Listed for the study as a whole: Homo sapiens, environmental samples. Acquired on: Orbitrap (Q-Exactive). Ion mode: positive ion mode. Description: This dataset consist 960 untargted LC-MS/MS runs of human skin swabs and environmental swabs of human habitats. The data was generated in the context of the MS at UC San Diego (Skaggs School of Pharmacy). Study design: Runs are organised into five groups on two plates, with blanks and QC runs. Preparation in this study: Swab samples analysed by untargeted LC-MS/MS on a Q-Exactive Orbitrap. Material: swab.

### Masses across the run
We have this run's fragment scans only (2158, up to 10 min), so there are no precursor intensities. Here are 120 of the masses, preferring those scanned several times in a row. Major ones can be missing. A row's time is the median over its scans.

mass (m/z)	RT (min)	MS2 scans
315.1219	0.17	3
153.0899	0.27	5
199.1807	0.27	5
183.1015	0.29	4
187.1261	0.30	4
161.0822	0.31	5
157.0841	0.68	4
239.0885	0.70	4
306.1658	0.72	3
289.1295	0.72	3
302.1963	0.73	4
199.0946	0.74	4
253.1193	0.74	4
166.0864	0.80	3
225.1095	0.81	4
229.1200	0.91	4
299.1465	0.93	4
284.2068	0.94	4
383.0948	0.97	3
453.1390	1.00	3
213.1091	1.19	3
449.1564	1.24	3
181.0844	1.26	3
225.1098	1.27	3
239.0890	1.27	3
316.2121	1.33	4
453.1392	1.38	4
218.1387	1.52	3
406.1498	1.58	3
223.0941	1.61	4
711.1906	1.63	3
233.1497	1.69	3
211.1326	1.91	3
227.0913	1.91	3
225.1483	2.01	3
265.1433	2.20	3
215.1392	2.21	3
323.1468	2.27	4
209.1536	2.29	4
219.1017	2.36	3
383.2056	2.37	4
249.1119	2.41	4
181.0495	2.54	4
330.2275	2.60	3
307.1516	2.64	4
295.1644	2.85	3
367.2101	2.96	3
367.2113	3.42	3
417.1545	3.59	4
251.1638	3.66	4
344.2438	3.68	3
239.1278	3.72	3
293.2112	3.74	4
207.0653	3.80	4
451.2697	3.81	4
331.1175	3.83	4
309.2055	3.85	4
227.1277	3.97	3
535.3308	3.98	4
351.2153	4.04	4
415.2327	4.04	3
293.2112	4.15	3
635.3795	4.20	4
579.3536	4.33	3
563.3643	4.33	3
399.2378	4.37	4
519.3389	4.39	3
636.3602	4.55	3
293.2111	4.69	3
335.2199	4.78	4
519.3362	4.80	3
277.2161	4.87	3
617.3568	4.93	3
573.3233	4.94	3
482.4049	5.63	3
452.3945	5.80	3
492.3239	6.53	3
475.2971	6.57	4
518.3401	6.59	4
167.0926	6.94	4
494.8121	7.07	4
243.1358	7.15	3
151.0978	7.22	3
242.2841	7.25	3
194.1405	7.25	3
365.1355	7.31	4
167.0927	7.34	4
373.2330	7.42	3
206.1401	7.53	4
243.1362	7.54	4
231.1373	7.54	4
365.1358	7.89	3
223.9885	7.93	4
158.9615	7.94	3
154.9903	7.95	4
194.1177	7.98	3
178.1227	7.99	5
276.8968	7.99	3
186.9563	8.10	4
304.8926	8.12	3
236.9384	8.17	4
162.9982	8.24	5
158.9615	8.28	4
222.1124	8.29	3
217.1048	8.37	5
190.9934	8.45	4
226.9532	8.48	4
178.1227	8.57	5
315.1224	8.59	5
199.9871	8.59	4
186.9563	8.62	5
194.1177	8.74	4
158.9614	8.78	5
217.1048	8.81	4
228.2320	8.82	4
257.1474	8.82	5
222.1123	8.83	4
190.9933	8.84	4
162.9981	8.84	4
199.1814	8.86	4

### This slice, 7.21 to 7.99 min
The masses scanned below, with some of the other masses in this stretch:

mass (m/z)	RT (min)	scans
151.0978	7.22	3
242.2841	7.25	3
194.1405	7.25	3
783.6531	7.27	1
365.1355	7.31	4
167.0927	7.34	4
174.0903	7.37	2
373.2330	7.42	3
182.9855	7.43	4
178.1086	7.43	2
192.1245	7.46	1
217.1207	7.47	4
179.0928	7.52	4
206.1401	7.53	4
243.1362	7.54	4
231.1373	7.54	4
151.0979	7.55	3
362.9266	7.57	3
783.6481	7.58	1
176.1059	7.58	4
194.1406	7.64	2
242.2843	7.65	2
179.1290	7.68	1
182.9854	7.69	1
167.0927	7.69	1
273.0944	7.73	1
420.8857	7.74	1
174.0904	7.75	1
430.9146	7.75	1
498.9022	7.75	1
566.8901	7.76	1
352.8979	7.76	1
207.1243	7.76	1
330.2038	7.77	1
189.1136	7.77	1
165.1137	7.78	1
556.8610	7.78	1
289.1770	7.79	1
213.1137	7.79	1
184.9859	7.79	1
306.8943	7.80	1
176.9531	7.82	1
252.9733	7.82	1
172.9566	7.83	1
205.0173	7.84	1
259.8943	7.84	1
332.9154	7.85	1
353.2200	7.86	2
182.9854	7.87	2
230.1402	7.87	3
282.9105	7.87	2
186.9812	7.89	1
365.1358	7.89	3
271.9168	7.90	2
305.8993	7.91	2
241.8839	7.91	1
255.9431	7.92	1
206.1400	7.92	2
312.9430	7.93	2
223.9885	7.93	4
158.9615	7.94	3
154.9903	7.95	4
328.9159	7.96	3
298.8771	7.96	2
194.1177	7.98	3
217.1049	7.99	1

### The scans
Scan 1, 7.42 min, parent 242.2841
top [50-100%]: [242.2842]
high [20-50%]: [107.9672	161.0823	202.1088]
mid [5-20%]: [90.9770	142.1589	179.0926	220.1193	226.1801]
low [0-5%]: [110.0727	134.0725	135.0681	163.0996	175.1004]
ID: Tentative composition C16H36N+.

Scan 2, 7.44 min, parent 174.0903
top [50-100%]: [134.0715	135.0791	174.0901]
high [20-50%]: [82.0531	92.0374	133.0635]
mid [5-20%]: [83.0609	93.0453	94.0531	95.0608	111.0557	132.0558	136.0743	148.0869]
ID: Small ions: 134.0715 C7H8N3+, 132.0558 C7H6N3+. No confident formula. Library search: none.

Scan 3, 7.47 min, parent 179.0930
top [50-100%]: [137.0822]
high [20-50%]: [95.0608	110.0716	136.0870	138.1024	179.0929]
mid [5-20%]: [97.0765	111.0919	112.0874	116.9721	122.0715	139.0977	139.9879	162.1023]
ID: Ion C8H11N4O+, likely [M+H]+ of C8H10N4O; structure open.
Peak formulas, by exact mass:
- 95.0608 = C5H7N2+ (loss of C3H4N2O)
- 97.0765 = C5H9N2+ (loss of C3H2N2O)
- 110.0716 = C5H8N3+ (loss of C3H3NO)
- 111.0919 = C6H11N2+ (loss of C2N2O)
- 112.0874 = C5H10N3+ (loss of C3HNO)
- 122.0715 = C6H8N3+ (loss of C2H3NO)
- 136.0870 = C7H10N3+ (loss of HNCO)
- 137.0822 = C6H9N4+ (loss of C2H2O)
- 179.0929 = C8H11N4O+ (precursor)

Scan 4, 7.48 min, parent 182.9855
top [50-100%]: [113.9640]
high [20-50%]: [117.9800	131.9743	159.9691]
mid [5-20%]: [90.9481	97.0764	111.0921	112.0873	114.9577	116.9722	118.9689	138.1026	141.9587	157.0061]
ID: Likely inorganic or metal-containing ion.

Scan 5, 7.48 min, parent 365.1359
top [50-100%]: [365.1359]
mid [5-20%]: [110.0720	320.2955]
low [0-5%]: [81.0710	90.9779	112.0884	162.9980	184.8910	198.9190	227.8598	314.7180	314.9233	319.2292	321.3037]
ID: Tentative composition C20H22NaO5+. This scan alone may not settle the call.

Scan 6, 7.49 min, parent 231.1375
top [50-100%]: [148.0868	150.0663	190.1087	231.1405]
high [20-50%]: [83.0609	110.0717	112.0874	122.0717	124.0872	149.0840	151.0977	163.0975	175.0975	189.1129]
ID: Small ions: 124.0872 C6H10N3+, 122.0717 C6H8N3+, 112.0874 C5H10N3+, 110.0717 C5H8N3+, 83.0609 C4H7N2+. Commonly read as 110.0717 (histidine immonium), though other structures fit. No confident formula. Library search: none.

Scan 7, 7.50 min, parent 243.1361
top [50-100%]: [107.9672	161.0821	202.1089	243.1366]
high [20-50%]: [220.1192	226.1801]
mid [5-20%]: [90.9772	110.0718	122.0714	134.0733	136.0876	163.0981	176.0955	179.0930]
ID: Tentative composition C12H15N6+. This ion alone may not settle the call.

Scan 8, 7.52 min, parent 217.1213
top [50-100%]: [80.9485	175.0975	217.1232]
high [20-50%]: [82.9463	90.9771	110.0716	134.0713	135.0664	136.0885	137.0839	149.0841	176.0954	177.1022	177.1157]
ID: Small ions: 134.0713 C7H8N3+, 110.0716 C5H8N3+. Commonly read as 110.0716 (histidine immonium), though other structures fit. No confident formula. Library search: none.

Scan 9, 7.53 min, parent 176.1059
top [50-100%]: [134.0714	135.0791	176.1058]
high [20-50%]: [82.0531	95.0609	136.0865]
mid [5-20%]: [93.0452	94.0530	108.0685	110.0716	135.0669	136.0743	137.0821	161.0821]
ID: Small ions: 161.0821 C8H9N4+, 137.0821 C6H9N4+, 134.0714 C7H8N3+, 110.0716 C5H8N3+. No confident formula. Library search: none.

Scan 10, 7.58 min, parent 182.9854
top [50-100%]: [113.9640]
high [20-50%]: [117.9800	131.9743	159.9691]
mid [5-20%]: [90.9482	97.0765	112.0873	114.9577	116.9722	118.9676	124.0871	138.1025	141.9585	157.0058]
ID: Likely inorganic or metal-containing ion.

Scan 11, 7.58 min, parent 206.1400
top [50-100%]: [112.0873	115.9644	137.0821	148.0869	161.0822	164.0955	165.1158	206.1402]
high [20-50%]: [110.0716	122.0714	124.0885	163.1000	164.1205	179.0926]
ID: The ion is C10H16N5+. This scan alone may not settle the call.

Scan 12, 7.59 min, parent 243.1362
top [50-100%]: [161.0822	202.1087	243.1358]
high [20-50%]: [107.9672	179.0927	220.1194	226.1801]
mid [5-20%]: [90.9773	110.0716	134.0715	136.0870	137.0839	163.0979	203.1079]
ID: The ion is C12H15N6+. This ion alone may not settle the call.

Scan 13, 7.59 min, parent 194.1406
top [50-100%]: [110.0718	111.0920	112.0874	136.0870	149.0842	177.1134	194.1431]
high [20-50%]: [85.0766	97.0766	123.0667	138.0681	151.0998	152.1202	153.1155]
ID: Precursor loses NH3 to 177.1134, C2H7N to 149.0842. Small ions: 136.0870 C7H10N3+, 112.0874 C5H10N3+, 111.0920 C6H11N2+, 110.0718 C5H8N3+, 97.0766 C5H9N2+, 85.0766 C4H9N2+. Commonly read as 110.0718 (histidine immonium), though other structures fit. No confident formula. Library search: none.

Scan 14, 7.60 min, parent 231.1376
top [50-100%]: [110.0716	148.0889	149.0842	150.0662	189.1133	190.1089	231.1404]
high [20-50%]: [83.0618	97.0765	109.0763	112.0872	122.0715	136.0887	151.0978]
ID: Small ions: 112.0872 C5H10N3+, 110.0716 C5H8N3+, 109.0763 C6H9N2+, 97.0765 C5H9N2+. Commonly read as 110.0716 (histidine immonium), though other structures fit. No confident formula. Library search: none.

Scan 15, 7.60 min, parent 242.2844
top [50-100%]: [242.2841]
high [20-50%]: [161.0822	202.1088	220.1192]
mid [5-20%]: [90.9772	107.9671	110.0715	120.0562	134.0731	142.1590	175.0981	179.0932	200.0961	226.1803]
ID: Tentative composition C16H36N+. Some main peaks are unassigned, so the spectrum may be mixed.

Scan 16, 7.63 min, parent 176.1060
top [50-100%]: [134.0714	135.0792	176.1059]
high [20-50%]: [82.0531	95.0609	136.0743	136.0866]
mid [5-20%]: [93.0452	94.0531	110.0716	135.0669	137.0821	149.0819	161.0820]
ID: Small ions: 161.0820 C8H9N4+, 149.0819 C7H9N4+, 137.0821 C6H9N4+, 136.0866 C7H10N3+, 134.0714 C7H8N3+, 110.0716 C5H8N3+. No confident formula. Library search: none.

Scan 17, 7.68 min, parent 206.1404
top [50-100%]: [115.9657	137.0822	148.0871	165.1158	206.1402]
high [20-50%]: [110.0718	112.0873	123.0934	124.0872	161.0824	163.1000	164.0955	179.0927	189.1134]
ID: Tentative composition C10H16N5+. This scan alone may not settle the call.

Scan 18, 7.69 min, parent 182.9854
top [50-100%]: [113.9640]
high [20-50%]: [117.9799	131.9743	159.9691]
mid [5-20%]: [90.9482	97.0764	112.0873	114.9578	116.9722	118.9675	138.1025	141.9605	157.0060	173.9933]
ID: Likely inorganic or metal-containing ion.

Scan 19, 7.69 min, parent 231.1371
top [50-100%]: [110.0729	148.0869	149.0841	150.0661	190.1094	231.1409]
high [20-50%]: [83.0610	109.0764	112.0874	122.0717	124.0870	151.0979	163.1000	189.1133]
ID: Small ions: 151.0979 C7H11N4+, 148.0869 C8H10N3+, 124.0870 C6H10N3+, 122.0717 C6H8N3+, 112.0874 C5H10N3+, 109.0764 C6H9N2+, 83.0610 C4H7N2+. No confident formula. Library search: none.

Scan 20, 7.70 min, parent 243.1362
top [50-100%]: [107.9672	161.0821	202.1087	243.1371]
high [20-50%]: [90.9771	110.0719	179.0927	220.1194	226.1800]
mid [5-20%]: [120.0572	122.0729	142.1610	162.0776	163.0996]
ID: Tentative composition C12H15N6+. This ion alone may not settle the call.

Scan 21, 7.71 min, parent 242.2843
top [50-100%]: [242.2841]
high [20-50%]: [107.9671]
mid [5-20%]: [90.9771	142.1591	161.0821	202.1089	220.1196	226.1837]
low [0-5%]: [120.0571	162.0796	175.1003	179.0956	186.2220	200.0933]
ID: Tentative composition C16H36N+.

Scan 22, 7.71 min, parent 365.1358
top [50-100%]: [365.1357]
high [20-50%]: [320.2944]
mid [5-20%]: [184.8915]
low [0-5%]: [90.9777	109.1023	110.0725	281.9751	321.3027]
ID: Tentative composition C20H22NaO5+. This scan alone may not settle the call.

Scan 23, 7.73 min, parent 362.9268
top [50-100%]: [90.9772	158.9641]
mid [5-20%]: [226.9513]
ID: Likely salt cluster ion.

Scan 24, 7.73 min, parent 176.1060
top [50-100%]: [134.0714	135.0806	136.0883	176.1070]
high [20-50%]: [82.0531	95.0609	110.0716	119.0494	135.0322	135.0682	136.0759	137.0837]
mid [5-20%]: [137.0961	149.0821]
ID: Small ions: 149.0821 C7H9N4+, 137.0961 C9H13O+, 136.0759 C8H10NO+, 134.0714 C7H8N3+, 110.0716 C5H8N3+. Commonly read as 136.0759 (tyrosine immonium), 110.0716 (histidine immonium), though other structures fit. No confident formula. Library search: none.

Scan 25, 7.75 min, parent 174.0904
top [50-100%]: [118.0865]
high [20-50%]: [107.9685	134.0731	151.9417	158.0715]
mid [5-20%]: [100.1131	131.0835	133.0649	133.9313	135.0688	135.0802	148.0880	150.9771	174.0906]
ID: Small ions: 158.0715 C9H8N3+. No confident formula. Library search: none.

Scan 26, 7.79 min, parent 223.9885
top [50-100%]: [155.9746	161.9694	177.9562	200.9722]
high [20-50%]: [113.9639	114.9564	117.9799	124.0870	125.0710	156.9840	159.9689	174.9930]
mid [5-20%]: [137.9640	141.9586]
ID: Likely inorganic or metal-containing ion.

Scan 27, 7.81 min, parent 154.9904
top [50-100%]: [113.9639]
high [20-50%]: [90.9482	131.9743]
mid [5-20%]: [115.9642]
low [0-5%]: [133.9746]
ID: Likely inorganic or metal-containing ion.

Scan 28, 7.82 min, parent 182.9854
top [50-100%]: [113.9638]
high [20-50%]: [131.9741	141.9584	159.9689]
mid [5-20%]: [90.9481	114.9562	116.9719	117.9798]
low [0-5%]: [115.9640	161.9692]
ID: Likely inorganic or metal-containing ion.

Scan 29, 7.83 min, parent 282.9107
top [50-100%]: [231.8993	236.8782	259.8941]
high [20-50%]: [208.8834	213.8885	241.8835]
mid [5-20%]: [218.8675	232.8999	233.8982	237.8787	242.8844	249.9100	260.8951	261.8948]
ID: Likely inorganic or metal-containing ion.

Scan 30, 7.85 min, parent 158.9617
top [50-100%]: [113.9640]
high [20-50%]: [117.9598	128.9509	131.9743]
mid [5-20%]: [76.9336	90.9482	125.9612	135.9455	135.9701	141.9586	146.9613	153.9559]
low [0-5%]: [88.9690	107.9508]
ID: Likely salt cluster ion.

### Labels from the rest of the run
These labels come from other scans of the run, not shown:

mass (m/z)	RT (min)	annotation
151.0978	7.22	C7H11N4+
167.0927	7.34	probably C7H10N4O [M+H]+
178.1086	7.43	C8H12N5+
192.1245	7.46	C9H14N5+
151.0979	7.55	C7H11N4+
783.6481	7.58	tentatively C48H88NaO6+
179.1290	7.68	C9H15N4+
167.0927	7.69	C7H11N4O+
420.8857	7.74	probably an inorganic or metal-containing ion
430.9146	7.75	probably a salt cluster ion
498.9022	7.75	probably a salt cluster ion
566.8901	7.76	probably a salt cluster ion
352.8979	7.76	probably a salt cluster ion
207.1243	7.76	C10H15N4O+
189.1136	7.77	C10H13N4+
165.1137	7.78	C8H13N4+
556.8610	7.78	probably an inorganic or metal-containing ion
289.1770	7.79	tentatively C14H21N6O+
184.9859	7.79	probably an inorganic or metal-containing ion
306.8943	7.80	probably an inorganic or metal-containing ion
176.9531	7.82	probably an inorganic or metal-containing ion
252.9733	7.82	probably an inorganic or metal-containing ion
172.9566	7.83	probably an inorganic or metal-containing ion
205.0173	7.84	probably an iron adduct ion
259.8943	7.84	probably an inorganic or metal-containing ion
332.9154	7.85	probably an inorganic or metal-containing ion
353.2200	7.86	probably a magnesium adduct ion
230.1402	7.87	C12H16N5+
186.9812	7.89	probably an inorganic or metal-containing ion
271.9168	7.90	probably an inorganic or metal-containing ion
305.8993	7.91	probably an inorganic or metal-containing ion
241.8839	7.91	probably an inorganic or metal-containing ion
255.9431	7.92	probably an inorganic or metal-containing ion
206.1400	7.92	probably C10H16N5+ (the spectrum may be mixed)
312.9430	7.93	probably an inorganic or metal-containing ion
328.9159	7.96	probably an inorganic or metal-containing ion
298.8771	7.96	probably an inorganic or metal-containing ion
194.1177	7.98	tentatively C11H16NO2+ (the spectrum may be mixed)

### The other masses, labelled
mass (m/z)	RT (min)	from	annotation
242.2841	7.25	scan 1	tentatively C16H36N+
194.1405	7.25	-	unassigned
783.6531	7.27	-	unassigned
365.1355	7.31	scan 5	tentatively C20H22NaO5+
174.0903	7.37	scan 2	unassigned
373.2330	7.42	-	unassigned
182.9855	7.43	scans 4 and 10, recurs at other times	probably an inorganic or metal-containing ion (perhaps background, or a peak's tail)
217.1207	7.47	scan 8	unassigned
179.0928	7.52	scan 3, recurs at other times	probably C8H10N4O [M+H]+ (perhaps background, or a peak's tail)
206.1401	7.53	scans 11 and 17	probably C10H16N5+
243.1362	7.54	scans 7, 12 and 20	tentatively C12H15N6+
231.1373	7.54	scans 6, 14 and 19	unassigned
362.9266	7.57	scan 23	probably a salt cluster ion
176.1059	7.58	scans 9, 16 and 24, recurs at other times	unassigned (perhaps background, or a peak's tail)
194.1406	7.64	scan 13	unassigned
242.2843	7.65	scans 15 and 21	tentatively C16H36N+ (the spectrum may be mixed)
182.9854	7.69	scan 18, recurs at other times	probably an inorganic or metal-containing ion (perhaps background, or a peak's tail)
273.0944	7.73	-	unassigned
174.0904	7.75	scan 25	unassigned
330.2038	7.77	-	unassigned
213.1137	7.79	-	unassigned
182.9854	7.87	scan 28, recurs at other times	probably an inorganic or metal-containing ion (perhaps background, or a peak's tail)
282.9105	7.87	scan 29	probably an inorganic or metal-containing ion
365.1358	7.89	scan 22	tentatively C20H22NaO5+
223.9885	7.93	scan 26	probably an inorganic or metal-containing ion
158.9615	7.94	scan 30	probably a salt cluster ion
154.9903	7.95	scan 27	probably an inorganic or metal-containing ion
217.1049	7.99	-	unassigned